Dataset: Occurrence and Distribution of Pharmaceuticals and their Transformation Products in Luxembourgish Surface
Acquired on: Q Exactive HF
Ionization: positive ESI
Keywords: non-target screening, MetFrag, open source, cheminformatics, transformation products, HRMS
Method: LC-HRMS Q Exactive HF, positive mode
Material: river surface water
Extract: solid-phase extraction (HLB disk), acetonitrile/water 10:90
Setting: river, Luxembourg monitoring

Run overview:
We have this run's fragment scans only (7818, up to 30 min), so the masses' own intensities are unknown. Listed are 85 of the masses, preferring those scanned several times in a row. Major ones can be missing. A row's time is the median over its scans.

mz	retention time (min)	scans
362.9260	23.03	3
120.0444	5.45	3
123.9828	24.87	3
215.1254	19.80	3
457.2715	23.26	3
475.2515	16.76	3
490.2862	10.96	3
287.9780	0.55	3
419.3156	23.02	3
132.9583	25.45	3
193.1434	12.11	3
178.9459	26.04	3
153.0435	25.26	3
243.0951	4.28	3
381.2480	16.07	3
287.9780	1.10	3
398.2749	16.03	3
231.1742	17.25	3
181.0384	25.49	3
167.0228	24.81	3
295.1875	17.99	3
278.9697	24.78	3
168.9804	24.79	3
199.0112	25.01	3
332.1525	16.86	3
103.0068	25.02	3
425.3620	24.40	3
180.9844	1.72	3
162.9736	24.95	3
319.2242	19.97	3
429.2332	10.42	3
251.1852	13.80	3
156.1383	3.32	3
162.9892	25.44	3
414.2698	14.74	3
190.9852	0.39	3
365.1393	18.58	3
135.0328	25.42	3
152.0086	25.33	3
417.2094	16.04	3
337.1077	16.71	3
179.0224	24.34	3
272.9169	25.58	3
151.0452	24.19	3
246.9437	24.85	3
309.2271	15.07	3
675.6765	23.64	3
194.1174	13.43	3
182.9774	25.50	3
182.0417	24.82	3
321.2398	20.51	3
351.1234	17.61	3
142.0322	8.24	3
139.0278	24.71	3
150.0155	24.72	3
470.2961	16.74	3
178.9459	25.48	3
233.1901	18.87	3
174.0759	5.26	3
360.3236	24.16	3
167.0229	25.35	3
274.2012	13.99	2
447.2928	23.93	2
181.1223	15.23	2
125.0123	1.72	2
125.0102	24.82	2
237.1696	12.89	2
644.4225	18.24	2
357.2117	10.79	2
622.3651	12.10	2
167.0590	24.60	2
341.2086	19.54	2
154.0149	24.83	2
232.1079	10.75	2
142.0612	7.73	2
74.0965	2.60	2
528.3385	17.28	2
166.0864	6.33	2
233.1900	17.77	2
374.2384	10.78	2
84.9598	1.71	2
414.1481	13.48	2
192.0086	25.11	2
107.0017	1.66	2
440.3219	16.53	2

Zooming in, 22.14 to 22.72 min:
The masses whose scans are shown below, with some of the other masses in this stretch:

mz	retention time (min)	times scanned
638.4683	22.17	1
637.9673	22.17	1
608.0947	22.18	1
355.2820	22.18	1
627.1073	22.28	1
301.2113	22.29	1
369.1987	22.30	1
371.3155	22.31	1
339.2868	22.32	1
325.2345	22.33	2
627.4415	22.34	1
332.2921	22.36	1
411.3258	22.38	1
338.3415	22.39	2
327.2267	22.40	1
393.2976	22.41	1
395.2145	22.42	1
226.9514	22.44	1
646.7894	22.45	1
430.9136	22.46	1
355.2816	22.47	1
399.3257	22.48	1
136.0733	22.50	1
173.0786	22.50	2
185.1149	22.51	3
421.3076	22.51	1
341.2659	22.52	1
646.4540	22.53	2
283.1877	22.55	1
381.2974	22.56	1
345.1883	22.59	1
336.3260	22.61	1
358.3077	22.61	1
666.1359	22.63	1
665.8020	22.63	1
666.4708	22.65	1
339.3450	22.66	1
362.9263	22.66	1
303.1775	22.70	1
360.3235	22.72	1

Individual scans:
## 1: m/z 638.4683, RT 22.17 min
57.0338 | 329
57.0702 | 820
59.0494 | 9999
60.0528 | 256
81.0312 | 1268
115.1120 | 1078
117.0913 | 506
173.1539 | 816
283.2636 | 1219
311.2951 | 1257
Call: Fragments with one fitting formula: 173.1539 C10H21O2+, 117.0913 C6H13O2+, 115.1120 C7H15O+, 59.0494 C3H7O+, 57.0702 C4H9+. Tentative formulas, best first: C42H60N3O2+ 0.19.

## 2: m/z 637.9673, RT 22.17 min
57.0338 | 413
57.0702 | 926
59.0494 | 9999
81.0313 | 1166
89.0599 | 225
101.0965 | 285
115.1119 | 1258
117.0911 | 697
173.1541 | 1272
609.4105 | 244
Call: Fragments with one fitting formula: 173.1541 C10H21O2+, 117.0911 C6H13O2+, 115.1119 C7H15O+, 59.0494 C3H7O+, 57.0702 C4H9+.

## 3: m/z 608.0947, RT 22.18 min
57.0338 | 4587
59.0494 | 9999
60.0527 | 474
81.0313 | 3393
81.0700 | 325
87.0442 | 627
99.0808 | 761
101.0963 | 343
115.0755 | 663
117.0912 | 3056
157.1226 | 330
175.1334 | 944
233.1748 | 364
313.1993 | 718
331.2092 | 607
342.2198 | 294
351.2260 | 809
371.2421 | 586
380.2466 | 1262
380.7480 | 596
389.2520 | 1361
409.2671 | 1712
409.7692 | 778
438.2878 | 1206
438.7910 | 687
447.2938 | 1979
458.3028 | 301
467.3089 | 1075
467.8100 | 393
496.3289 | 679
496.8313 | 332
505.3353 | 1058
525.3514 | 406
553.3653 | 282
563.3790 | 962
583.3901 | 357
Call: Fragments with one fitting formula: 117.0912 C6H13O2+, 115.0755 C6H11O2+, 99.0808 C6H11O+, 87.0442 C4H7O2+, 59.0494 C3H7O+, 57.0338 C3H5O+.

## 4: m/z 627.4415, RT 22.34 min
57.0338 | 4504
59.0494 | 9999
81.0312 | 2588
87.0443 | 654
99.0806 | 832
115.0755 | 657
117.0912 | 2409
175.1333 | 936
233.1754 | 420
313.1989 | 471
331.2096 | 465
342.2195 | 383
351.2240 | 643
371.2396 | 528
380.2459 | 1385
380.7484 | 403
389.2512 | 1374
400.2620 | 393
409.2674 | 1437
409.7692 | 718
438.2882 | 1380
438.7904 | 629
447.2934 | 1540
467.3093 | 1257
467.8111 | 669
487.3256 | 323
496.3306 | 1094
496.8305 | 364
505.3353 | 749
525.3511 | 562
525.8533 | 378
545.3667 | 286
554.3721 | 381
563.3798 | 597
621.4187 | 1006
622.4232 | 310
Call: Fragments with one fitting formula: 117.0912 C6H13O2+, 115.0755 C6H11O2+, 99.0806 C6H11O+, 87.0443 C4H7O2+, 59.0494 C3H7O+, 57.0338 C3H5O+.

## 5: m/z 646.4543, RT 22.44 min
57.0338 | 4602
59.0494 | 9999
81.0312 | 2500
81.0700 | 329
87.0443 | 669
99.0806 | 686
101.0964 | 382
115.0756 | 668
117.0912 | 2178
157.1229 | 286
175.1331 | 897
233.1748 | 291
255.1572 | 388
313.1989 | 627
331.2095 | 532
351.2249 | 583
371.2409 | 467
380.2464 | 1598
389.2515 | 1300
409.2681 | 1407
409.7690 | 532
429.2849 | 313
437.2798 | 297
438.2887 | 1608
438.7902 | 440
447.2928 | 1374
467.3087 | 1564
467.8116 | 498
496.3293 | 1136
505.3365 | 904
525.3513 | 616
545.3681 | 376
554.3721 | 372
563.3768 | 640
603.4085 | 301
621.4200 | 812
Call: Fragments with one fitting formula: 117.0912 C6H13O2+, 115.0756 C6H11O2+, 99.0806 C6H11O+, 87.0443 C4H7O2+, 59.0494 C3H7O+, 57.0338 C3H5O+.

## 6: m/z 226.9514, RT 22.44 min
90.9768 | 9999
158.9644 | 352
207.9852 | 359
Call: Reads as salt cluster ion. Confidence 0.65.

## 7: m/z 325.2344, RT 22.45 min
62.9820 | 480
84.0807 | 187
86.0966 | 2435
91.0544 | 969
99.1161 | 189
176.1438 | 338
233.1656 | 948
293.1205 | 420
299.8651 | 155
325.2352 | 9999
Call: Fragments with one fitting formula: 91.0544 C7H7+, 86.0966 C5H12N+, 84.0807 C5H10N+. Commonly read as 91.0544 (benzyl or tropylium), 86.0966 (leucine or isoleucine immonium), though other structures fit.

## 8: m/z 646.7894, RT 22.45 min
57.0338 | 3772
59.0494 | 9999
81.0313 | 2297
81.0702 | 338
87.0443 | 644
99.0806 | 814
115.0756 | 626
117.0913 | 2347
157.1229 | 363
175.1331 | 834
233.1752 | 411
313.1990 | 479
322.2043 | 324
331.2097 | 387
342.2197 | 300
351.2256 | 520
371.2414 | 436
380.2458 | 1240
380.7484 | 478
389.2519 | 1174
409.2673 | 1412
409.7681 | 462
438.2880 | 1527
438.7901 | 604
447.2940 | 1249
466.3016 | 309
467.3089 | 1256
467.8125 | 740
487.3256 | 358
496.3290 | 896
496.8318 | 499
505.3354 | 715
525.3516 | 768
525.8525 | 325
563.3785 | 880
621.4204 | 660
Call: Fragments with one fitting formula: 117.0913 C6H13O2+, 115.0756 C6H11O2+, 99.0806 C6H11O+, 87.0443 C4H7O2+, 59.0494 C3H7O+, 57.0338 C3H5O+.

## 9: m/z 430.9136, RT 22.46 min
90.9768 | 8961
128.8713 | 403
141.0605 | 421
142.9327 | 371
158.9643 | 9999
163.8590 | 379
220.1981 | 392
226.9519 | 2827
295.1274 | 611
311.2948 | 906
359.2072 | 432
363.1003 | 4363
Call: Reads as salt cluster ion. Confidence 0.84.

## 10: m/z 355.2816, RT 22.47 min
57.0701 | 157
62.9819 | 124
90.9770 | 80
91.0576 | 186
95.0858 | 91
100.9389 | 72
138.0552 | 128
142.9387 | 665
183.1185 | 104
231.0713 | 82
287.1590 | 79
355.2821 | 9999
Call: Fragments with one fitting formula: 138.0552 C7H8NO2+, 95.0858 C7H11+, 57.0701 C4H9+.

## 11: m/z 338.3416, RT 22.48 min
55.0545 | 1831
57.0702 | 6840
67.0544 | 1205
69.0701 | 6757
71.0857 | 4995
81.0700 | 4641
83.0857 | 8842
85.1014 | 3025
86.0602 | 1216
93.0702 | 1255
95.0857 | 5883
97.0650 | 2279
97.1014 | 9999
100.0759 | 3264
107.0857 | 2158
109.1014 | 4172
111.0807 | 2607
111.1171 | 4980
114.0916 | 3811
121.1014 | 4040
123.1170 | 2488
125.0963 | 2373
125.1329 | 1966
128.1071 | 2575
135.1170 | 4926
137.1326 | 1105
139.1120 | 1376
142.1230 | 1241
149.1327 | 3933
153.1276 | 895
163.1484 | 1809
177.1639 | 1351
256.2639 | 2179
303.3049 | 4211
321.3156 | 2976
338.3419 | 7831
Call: Ion C22H44NO+, likely [M+H]+ of C22H43NO; structure open. Confidence 0.95. Likely class: Fatty Acyls.
Peak formulas, by exact mass: m/z 55.0545 C4H7+ | m/z 57.0702 C4H9+ | m/z 67.0544 C5H7+ | m/z 69.0701 C5H9+ | m/z 71.0857 C5H11+ | m/z 81.0700 C6H9+ | m/z 83.0857 C6H11+ | m/z 85.1014 C6H13+ | m/z 86.0602 C4H8NO+ | m/z 93.0702 C7H9+ | m/z 95.0857 C7H11+ | m/z 97.0650 C6H9O+ | m/z 97.1014 C7H13+ | m/z 100.0759 C5H10NO+ | m/z 107.0857 C8H11+ | m/z 109.1014 C8H13+ | m/z 111.0807 C7H11O+ | m/z 111.1171 C8H15+ | m/z 114.0916 C6H12NO+ | m/z 121.1014 C9H13+ | m/z 123.1170 C9H15+ | m/z 125.0963 C8H13O+ | m/z 125.1329 C9H17+ | m/z 128.1071 C7H14NO+ | m/z 135.1170 C10H15+ | m/z 137.1326 C10H17+ | m/z 139.1120 C9H15O+ | m/z 142.1230 C8H16NO+ | m/z 149.1327 C11H17+ | m/z 153.1276 C10H17O+ | m/z 163.1484 C12H19+ | m/z 177.1639 C13H21+ | m/z 256.2639 C16H34NO+ | m/z 303.3049 C22H39+ | m/z 321.3156 C22H41O+ | m/z 338.3419 C22H44NO+ precursor

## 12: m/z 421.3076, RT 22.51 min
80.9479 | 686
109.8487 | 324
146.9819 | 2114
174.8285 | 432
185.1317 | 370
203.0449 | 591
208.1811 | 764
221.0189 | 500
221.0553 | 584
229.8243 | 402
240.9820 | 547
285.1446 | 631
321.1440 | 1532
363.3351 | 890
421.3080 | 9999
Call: The ion is C27H42NaO2+. This ion alone may not settle the call.

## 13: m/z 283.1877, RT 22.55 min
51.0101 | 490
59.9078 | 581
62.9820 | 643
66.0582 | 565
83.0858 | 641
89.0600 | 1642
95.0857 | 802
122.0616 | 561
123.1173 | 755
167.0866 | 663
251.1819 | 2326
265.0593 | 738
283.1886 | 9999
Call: Fragments with one fitting formula: 89.0600 C4H9O2+, 83.0858 C6H11+. Commonly read as 89.0600 (polyethylene glycol unit), though other structures fit.

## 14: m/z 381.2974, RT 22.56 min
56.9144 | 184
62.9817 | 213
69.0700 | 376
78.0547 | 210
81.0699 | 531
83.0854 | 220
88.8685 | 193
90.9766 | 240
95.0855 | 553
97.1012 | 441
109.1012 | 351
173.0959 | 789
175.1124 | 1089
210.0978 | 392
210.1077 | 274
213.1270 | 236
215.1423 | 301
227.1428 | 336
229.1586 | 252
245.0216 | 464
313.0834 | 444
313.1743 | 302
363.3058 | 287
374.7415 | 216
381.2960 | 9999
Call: Fragments with one fitting formula: 109.1012 C8H13+, 97.1012 C7H13+, 95.0855 C7H11+, 83.0854 C6H11+, 81.0699 C6H9+, 78.0547 C2H8NO2+, 69.0700 C5H9+.

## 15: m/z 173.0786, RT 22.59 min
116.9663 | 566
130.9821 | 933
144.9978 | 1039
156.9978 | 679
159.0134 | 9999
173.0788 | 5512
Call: Best ion formula, uncertain: C6H14NaO4+. This ion alone may not settle the call. Some main peaks are unassigned, so the spectrum may be mixed.

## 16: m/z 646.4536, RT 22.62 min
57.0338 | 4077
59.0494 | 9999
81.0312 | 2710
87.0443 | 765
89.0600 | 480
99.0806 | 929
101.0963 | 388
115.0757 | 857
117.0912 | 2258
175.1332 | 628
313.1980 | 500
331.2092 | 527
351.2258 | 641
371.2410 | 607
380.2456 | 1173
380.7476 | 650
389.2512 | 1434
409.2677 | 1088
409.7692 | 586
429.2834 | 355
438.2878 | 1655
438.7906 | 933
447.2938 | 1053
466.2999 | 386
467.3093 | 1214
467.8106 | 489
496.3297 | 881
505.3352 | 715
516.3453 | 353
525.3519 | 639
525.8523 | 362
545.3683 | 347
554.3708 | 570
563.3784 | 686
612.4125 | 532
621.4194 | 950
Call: Fragments with one fitting formula: 117.0912 C6H13O2+, 115.0757 C6H11O2+, 99.0806 C6H11O+, 87.0443 C4H7O2+, 59.0494 C3H7O+, 57.0338 C3H5O+.

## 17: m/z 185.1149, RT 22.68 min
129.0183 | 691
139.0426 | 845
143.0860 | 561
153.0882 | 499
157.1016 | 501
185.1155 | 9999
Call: Best ion formula, uncertain: C8H18NaO3+. This scan alone may not settle the call.

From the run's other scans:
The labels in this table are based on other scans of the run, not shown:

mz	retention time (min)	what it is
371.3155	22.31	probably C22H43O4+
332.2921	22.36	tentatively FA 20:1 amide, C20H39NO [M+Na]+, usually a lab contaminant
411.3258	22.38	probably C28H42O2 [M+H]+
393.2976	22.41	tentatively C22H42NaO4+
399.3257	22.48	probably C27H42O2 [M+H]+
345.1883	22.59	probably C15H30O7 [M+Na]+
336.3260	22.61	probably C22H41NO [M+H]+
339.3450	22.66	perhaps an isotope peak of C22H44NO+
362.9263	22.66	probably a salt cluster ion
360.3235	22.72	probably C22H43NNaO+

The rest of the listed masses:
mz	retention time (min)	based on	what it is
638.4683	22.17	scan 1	unassigned
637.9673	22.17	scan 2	unassigned
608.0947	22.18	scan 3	unassigned
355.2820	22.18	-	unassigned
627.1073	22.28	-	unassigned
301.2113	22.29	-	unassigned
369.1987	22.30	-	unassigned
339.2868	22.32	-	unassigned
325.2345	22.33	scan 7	unassigned
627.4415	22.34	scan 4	unassigned
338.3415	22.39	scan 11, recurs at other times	probably C22H43NO [M+H]+ (perhaps background, or a peak's tail)
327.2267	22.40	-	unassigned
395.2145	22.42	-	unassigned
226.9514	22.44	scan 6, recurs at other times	probably a salt cluster ion (perhaps background, or a peak's tail)
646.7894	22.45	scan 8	unassigned
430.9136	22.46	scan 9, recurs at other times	probably a salt cluster ion (perhaps background, or a peak's tail)
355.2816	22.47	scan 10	unassigned
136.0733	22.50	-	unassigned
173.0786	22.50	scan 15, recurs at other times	tentatively C6H14NaO4+ (the spectrum may be mixed) (perhaps background, or a peak's tail)
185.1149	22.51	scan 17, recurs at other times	tentatively C8H18NaO3+ (perhaps background, or a peak's tail)
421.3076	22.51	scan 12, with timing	probably [M+Na]+ of the molecule that gives 399.3257 (C27H42O2)
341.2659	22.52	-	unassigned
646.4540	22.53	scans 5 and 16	unassigned
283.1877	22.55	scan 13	unassigned
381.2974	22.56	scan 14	unassigned
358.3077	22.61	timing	probably [M+Na]+ of the molecule that gives 336.3260 (C22H41NO)
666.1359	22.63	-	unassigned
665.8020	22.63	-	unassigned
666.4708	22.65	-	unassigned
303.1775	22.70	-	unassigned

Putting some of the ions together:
- At 22.48 min, 2 masses probably come from one molecule, C27H42O2: 399.3257 [M+H]+ and 421.3076 [M+Na]+.
- At 22.61 min, 2 masses probably come from one molecule, C22H41NO: 336.3260 [M+H]+ and 358.3077 [M+Na]+.